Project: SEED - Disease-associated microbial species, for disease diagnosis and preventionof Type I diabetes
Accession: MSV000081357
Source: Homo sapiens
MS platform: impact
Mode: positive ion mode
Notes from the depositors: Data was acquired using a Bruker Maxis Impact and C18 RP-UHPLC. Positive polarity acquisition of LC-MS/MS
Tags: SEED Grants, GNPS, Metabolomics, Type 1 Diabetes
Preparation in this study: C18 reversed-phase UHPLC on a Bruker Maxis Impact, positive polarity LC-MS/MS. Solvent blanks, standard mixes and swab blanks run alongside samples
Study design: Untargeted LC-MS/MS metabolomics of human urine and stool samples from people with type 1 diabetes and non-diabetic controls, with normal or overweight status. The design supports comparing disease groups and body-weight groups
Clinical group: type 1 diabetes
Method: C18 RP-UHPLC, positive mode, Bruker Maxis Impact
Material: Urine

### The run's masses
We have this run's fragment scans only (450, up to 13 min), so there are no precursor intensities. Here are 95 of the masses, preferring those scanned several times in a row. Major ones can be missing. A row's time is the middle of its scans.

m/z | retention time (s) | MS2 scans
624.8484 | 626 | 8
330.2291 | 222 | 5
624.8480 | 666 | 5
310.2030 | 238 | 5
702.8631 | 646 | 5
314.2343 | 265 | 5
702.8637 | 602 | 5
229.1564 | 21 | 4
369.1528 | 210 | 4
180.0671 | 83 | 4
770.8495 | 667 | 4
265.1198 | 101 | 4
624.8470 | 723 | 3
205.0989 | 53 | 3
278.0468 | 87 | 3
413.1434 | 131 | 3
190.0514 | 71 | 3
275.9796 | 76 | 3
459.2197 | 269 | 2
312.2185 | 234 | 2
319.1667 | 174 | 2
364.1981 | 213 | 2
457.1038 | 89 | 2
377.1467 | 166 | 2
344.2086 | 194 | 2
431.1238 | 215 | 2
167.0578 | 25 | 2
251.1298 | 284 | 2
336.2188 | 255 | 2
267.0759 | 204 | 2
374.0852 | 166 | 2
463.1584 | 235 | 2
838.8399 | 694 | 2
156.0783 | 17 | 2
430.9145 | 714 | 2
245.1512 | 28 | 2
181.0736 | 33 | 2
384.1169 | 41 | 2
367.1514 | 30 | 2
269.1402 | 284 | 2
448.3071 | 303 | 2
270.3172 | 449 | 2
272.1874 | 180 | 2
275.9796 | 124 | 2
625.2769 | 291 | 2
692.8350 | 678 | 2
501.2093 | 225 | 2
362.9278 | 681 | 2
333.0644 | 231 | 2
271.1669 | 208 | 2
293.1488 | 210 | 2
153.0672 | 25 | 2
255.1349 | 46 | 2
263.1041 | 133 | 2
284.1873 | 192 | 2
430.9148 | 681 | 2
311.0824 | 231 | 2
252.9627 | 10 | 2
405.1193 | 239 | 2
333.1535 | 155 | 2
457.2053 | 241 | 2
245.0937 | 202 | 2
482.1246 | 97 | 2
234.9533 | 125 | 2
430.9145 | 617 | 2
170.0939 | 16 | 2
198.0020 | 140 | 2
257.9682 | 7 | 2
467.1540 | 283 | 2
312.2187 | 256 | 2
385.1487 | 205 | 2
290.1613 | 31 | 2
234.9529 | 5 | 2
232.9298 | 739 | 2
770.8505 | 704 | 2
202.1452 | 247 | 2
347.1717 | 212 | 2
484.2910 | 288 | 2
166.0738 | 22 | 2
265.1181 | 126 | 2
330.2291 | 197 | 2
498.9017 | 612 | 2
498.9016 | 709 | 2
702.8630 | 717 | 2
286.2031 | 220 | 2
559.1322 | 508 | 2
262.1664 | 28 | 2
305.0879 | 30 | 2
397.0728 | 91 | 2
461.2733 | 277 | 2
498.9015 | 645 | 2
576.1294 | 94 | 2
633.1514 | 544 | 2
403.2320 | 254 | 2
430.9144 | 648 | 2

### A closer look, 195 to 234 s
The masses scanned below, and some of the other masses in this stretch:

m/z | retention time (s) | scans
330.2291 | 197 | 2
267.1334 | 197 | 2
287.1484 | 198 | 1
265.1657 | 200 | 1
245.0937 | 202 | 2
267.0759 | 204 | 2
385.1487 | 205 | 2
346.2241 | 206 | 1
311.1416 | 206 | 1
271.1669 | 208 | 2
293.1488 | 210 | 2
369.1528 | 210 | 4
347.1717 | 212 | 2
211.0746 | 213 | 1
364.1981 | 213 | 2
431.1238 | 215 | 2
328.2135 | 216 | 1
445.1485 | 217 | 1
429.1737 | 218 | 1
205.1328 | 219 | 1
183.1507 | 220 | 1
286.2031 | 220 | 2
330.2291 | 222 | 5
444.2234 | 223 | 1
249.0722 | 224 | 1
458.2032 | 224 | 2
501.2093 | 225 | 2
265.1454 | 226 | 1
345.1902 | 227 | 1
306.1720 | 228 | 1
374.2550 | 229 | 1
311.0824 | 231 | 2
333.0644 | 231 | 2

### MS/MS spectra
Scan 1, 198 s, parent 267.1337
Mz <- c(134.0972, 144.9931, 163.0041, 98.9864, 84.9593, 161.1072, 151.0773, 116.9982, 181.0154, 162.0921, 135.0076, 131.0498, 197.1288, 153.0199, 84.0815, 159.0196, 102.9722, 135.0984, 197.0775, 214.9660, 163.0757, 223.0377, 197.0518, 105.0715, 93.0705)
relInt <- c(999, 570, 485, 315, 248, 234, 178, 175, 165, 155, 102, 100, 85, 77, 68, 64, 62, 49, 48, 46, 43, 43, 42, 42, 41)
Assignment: Composition C13H19N2O4+; not identified further. A better scan would help confirm this. Much of the strong signal is not assigned to this ion.

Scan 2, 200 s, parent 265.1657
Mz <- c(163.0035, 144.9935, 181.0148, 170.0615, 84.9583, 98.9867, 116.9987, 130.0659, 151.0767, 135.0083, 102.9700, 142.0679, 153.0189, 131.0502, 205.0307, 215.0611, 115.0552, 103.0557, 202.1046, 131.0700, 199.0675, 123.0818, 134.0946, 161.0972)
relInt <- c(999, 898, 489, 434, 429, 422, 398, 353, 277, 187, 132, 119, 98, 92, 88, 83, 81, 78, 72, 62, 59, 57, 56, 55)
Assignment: Composition C12H25O6+; not identified further. Another ion of the same compound would help confirm this. Much of the strong signal is not assigned to this ion.

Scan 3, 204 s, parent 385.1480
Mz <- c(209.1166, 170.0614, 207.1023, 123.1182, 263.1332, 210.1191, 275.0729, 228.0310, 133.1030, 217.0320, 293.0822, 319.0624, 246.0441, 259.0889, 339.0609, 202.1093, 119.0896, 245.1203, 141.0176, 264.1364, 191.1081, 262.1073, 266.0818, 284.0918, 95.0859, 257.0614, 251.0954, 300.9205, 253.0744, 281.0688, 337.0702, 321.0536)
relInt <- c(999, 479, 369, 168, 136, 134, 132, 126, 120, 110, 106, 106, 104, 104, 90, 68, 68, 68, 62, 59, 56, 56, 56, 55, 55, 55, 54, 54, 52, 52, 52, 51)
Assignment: C16H26NaO9+; most likely C16H26O9 as [M+Na]+. No structure assigned. Estimated probability 0.95.
Assigned peaks:
275.0729: C9H16NaO8+ (C7H10O lost)
251.0954: C13H15O5+
245.1203: C15H17O3+
217.0320: C6H10NaO7+ (C10H16O2 lost)
209.1166: C10H18NaO3+ (C6H8O6 lost)
191.1081: C12H15O2+
133.1030: C10H13+
123.1182: C9H15+
95.0859: C7H11+

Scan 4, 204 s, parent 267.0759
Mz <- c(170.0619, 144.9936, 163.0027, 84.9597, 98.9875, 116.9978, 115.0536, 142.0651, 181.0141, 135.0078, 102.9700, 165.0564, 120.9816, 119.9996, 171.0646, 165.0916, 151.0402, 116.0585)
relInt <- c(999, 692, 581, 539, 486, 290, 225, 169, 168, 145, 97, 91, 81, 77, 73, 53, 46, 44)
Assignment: C13H12N2NaO3+; most likely C13H12N2O3 as [M+Na]+. No structure assigned. Estimated probability 0.92.
Possible structures for C13H12N2O3 [M+Na]+ (probability):
Indolyl-3-acryloylglycine, O=C(O)CNC(=O)C=Cc1c[nH]c2ccccc12 49%
2-[3-(1H-indol-2-yl)prop-2-enoylamino]acetic acid, O=C(O)CNC(=O)C=Cc1cc2ccccc2[nH]1 18%
none of these 33%
Assigned peaks:
170.0619: C11H8NO+ (C2H4NNaO2 lost)
165.0564: C9H9O3+ (C4H3N2Na lost)
151.0402: C8H7O3+ (C5H5N2Na lost)

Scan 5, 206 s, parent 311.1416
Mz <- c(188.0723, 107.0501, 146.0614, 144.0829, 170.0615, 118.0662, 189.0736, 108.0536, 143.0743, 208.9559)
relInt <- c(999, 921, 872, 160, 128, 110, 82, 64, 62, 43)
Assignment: C18H19N2O3+; most likely C18H18N2O3 as [M+H]+. No structure assigned. Estimated probability 0.99.
Assigned peaks:
188.0723: C11H10NO2+ (C7H9NO lost)
170.0615: C11H8NO+ (C7H11NO2 lost)
146.0614: C9H8NO+ (C9H11NO2 lost)
144.0829: C10H10N+ (C8H9NO3 lost)
118.0662: C8H8N+ (C10H11NO3 lost)
107.0501: C7H7O+

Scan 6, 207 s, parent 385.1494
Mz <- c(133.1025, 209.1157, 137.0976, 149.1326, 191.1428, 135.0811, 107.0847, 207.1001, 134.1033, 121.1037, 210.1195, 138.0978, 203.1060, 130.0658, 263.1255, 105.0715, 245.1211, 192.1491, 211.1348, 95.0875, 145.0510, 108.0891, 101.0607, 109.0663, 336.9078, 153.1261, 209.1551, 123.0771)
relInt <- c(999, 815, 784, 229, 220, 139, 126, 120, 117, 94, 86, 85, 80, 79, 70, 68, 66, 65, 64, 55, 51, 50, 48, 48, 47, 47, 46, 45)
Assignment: Ion formula probably C16H26NaO9+. Estimated probability 0.54.
Assigned peaks:
263.1255: C13H20NaO4+ (C3H6O5 lost)
245.1211: C15H17O3+
211.1348: C12H19O3+ (C4H7NaO6 lost)
209.1551: C13H21O2+ (C3H5NaO7 lost)
209.1157: C10H18NaO3+ (C6H8O6 lost)
207.1001: C10H16NaO3+ (C6H10O6 lost)
153.1261: C8H18NaO+
145.0510: C6H9O4+
137.0976: C9H13O+
135.0811: C9H11O+
133.1025: C10H13+
123.0771: C6H12NaO+
121.1037: C9H13+
109.0663: C7H9O+
105.0715: C8H9+
101.0607: C5H9O2+
95.0875: C7H11+

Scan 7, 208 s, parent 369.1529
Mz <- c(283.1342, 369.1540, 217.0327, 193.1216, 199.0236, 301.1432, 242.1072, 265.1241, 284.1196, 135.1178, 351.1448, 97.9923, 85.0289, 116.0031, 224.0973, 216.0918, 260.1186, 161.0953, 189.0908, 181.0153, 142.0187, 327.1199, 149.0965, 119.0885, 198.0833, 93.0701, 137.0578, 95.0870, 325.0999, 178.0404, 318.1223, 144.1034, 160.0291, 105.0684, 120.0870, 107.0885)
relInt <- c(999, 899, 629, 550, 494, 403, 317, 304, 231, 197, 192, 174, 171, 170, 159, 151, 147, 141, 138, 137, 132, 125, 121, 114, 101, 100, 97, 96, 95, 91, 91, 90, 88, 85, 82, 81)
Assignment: Ion formula probably C16H26NaO8+.

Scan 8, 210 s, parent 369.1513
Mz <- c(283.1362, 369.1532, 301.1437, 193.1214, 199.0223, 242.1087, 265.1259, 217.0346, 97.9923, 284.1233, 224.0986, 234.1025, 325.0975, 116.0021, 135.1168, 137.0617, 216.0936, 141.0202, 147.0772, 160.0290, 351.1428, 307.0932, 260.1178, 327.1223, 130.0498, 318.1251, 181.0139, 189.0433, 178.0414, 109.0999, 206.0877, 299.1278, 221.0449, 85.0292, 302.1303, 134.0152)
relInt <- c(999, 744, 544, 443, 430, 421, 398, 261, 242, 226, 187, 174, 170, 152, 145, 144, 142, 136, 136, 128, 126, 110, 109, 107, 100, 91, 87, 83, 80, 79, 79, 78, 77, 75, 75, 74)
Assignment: Composition C16H26NaO8+; not identified further. A better scan would help confirm this.

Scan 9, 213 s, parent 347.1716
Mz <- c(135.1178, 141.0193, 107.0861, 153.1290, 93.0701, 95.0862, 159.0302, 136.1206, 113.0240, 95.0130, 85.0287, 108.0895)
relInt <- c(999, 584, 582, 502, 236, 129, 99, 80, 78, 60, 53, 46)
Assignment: C16H27O8+; most likely C16H26O8 as [M+H]+. No structure assigned. Estimated probability 0.86.
Assigned peaks:
159.0302: C6H7O5+ (C10H20O3 lost)
153.1290: C10H17O+ (C6H10O7 lost)
141.0193: C6H5O4+
135.1178: C10H15+
113.0240: C5H5O3+
107.0861: C8H11+
95.0862: C7H11+
95.0130: C5H3O2+
93.0701: C7H9+
85.0287: C4H5O2+

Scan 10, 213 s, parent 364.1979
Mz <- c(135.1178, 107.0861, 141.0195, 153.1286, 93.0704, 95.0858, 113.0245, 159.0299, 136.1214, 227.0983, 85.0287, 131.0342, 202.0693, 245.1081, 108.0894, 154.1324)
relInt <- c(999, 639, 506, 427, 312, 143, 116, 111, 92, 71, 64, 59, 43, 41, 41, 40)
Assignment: Comes out with scan 9, and the two masses fit one molecule, C16H26O8, as [M+H]+ there and [M+NH4]+ here. So this ion is probably C16H30NO8+.
Assigned peaks:
159.0299: C6H7O5+
153.1286: C10H17O+
141.0195: C6H5O4+
135.1178: C10H15+
131.0342: C5H7O4+
113.0245: C5H5O3+
107.0861: C8H11+
95.0858: C7H11+
93.0704: C7H9+
85.0287: C4H5O2+

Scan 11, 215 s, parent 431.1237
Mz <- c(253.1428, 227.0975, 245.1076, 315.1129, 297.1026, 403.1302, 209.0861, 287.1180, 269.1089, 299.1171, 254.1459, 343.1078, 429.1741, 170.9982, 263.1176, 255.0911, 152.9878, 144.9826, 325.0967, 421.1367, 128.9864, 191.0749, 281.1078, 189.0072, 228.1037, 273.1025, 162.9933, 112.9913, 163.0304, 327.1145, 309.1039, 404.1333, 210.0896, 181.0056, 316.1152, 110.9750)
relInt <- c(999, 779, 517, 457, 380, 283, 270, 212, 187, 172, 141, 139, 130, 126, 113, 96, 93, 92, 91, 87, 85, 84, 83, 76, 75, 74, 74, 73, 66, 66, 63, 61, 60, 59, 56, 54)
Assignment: Likely metal adduct ion. A better scan would help confirm this. Estimated probability 0.75.

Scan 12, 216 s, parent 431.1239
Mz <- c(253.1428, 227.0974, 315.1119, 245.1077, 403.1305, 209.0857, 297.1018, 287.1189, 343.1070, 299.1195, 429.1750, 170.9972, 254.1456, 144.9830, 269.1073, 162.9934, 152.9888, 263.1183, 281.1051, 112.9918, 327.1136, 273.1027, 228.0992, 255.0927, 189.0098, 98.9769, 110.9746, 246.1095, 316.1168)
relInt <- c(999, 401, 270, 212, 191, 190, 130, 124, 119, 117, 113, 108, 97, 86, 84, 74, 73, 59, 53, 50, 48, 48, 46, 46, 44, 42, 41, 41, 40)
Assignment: Likely metal adduct ion. A better scan would help confirm this. Estimated probability 0.70.

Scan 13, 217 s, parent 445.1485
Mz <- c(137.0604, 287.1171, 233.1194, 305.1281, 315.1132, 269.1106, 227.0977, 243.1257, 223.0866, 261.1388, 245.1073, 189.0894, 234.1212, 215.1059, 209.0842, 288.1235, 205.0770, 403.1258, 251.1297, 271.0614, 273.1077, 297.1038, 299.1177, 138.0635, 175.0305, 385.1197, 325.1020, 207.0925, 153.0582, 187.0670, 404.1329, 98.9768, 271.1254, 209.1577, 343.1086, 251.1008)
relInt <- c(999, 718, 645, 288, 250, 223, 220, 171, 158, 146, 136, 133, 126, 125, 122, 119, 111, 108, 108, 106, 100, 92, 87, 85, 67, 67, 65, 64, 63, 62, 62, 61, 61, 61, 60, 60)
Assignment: C18H30KO10+; most likely C18H30O10 as [M+K]+. No structure assigned. Another ion of the same compound would help confirm this. Estimated probability 0.83.
Assigned peaks:
315.1132: C14H19O8+
305.1281: C13H21O8+ (C5H9KO2 lost)
299.1177: C14H19O7+
287.1171: C13H19O7+ (C5H11KO3 lost)
271.0614: C10H16KO6+ (C8H14O4 lost)
251.1297: C14H19O4+
243.1257: C12H19O5+
233.1194: C14H17O3+
209.0842: C11H13O4+
137.0604: C8H9O2+

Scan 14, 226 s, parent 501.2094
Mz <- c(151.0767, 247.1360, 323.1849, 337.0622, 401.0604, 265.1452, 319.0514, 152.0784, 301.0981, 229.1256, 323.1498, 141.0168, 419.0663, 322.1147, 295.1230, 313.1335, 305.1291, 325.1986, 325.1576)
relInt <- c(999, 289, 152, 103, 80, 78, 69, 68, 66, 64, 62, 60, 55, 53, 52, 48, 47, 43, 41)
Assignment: Ion formula probably C26H30FN2O7+. A better scan would help confirm this. Estimated probability 0.64.
Assigned peaks:
301.0981: C16H14FN2O3+

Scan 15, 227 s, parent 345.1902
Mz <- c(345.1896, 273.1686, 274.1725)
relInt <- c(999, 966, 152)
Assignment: C15H30NaO7+; most likely C15H30O7 as [M+Na]+. No structure assigned. Estimated probability 0.96.
Possible structures for C15H30O7 [M+Na]+ (probability):
CCCCOCCOCCOCCOCCOCCC(=O)O 26%
CC(O)COC(C)COC(C)COC(C)COCCC(=O)O 7%
CC(O)COC(C)COC(C)COC(C)COC(C)C(=O)O (in silico) 6%
none of these 61%

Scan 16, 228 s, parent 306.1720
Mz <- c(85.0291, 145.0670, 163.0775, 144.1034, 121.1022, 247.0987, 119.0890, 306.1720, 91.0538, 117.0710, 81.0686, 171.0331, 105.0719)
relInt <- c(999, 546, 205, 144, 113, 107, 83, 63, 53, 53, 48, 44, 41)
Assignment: Composition C17H24NO4+; not identified further. Estimated probability 1.00.
Assigned peaks:
306.1720: C17H24NO4+ precursor
247.0987: C14H15O4+ (C3H9N lost)
163.0775: C10H11O2+ (C7H13NO2 lost)
145.0670: C10H9O+ (C7H15NO3 lost)
144.1034: C7H14NO2+ (C10H10O2 lost)
121.1022: C9H13+ (C8H11NO4 lost)
117.0710: C9H9+ (C8H15NO4 lost)
105.0719: C8H9+
91.0538: C7H7+
85.0291: C4H5O2+
81.0686: C6H9+

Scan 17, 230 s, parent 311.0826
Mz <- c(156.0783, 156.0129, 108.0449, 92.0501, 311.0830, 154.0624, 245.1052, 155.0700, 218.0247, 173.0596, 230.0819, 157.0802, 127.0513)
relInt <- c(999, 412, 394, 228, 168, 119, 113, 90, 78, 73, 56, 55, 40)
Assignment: Likely Sulfadimethoxine, COc1cc(NS(=O)(=O)c2ccc(N)cc2)nc(OC)n1 (C12H14N4O4S, [M+H]+). Estimated probability 0.79. Likely class: Benzene and substituted derivatives.
Possible structures for C12H14N4O4S [M+H]+ (probability):
Sulfadimethoxine, COc1cc(NS(=O)(=O)c2ccc(N)cc2)nc(OC)n1 79%
sulphamoprine, COc1cc(OC)nc(NS(=O)(=O)c2ccc(N)cc2)n1 9%
Sulfadoxine, COc1ncnc(NS(=O)(=O)c2ccc(N)cc2)c1OC 5%
none of these 7%
Assigned peaks:
311.0830: C12H15N4O4S+ precursor
245.1052: C12H13N4O2+ (H2O2S lost)
218.0247: C6H8N3O4S+ (piece *S(=O)(=O)Nc1cc(OC)nc(OC)n1)
156.0783: C6H10N3O2+ (piece *Nc1cc(OC)nc(OC)n1)
156.0129: C6H6NO2S+ (piece *S(=O)(=O)c1ccc(N)cc1)
154.0624: C6H8N3O2+ (piece *Nc1cc(OC)nc(OC)n1)
127.0513: C5H7N2O2+ (C7H8N2O2S lost)
108.0449: C6H6NO+
92.0501: C6H6N+ (piece *c1ccc(N)cc1)

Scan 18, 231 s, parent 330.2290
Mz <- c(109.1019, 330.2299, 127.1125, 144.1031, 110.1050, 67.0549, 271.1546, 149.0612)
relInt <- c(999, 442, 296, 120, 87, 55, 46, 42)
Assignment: C17H32NO5+; most likely C17H31NO5 as [M+H]+. No structure assigned. Estimated probability 0.88.
Assigned peaks:
330.2299: C17H32NO5+ precursor
271.1546: C14H23O5+ (C3H9N lost)
149.0612: C9H9O2+
144.1031: C7H14NO2+ (C10H18O3 lost)
127.1125: C8H15O+
109.1019: C8H13+
67.0549: C5H7+

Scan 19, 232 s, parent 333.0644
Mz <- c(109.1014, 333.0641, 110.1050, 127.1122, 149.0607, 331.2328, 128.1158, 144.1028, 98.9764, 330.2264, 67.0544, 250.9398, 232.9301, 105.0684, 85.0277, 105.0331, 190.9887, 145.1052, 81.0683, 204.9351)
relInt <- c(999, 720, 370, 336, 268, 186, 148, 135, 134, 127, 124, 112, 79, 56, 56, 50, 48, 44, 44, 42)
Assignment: Elutes with scan 17, and the two masses fit one molecule, C12H14N4O4S, as [M+H]+ there and [M+Na]+ here. Likely Sulfadimethoxine, COc1cc(NS(=O)(=O)c2ccc(N)cc2)nc(OC)n1 (C12H14N4O4S, [M+Na]+). Estimated probability 0.74. Likely class: Benzene and substituted derivatives. Another ion of the same compound would help confirm this.
Assigned peaks:
333.0641: C12H14N4NaO4S+ precursor
149.0607: C9H9O2+ (C3H5N4NaO2S lost)
98.9764: H3O4S+
67.0544: C5H7+

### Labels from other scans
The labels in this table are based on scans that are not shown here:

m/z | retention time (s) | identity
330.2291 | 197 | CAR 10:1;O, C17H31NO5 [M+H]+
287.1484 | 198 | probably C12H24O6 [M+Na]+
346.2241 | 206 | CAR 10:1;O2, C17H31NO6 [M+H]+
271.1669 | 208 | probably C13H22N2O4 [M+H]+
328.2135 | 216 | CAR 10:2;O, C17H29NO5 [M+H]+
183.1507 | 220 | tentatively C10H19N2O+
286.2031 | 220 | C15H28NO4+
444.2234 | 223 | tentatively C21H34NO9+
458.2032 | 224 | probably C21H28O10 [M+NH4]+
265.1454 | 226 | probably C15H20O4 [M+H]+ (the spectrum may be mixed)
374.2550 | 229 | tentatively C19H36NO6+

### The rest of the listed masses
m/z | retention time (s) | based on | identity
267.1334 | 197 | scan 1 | probably C13H19N2O4+ (the spectrum may be mixed)
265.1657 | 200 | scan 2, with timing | probably [M+H]+ of the molecule that gives 287.1484 (C12H24O6)
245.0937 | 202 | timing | probably [M+H]+ of the molecule that gives 267.0759 (C13H12N2O3)
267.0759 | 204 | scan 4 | probably C13H12N2O3 [M+Na]+
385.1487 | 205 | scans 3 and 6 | probably C16H26O9 [M+Na]+
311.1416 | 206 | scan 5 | probably C18H18N2O3 [M+H]+
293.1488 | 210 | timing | probably [M+Na]+ of the molecule that gives 271.1669 (C13H22N2O4)
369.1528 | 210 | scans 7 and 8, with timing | probably [M+Na]+ of the molecule that gives 347.1717 (C16H26O8)
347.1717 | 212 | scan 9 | probably C16H26O8 [M+H]+
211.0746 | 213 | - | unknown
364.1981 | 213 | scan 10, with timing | probably [M+NH4]+ of the molecule that gives 347.1717 (C16H26O8)
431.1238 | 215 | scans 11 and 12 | probably a metal adduct ion
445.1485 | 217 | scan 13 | probably C18H30O10 [M+K]+
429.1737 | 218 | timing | probably [M+Na]+ of the molecule that gives 445.1485 (C18H30O10)
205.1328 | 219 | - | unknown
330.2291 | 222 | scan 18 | probably C17H31NO5 [M+H]+
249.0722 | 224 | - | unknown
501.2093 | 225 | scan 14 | tentatively C26H30FN2O7+
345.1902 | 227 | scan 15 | probably C15H30O7 [M+Na]+
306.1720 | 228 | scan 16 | C17H24NO4+
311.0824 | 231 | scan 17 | likely Sulfadimethoxine, C12H14N4O4S [M+H]+, often an added standard
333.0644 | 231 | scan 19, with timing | probably [M+Na]+ of the molecule that gives 311.0824 (likely Sulfadimethoxine), often an added standard

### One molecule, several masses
- At 198 s, 2 masses probably come from one molecule, C12H24O6: 287.1484 [M+Na]+ and 265.1657 [M+H]+.
- At 204 s, 2 masses probably come from one molecule, C13H12N2O3: 267.0759 [M+Na]+ and 245.0937 [M+H]+.
- At 208 s, 2 masses probably come from one molecule, C13H22N2O4: 271.1669 [M+H]+ and 293.1488 [M+Na]+.
- At 212 s, 3 masses probably come from one molecule, C16H26O8: 347.1717 [M+H]+, 369.1528 [M+Na]+ and 364.1981 [M+NH4]+.
- At 217 s, 2 masses probably come from one molecule, C18H30O10: 445.1485 [M+K]+ and 429.1737 [M+Na]+.
- At 231 s, 2 masses probably come from one molecule, likely Sulfadimethoxine (C12H14N4O4S), often an added standard: 311.0824 [M+H]+ and 333.0644 [M+Na]+.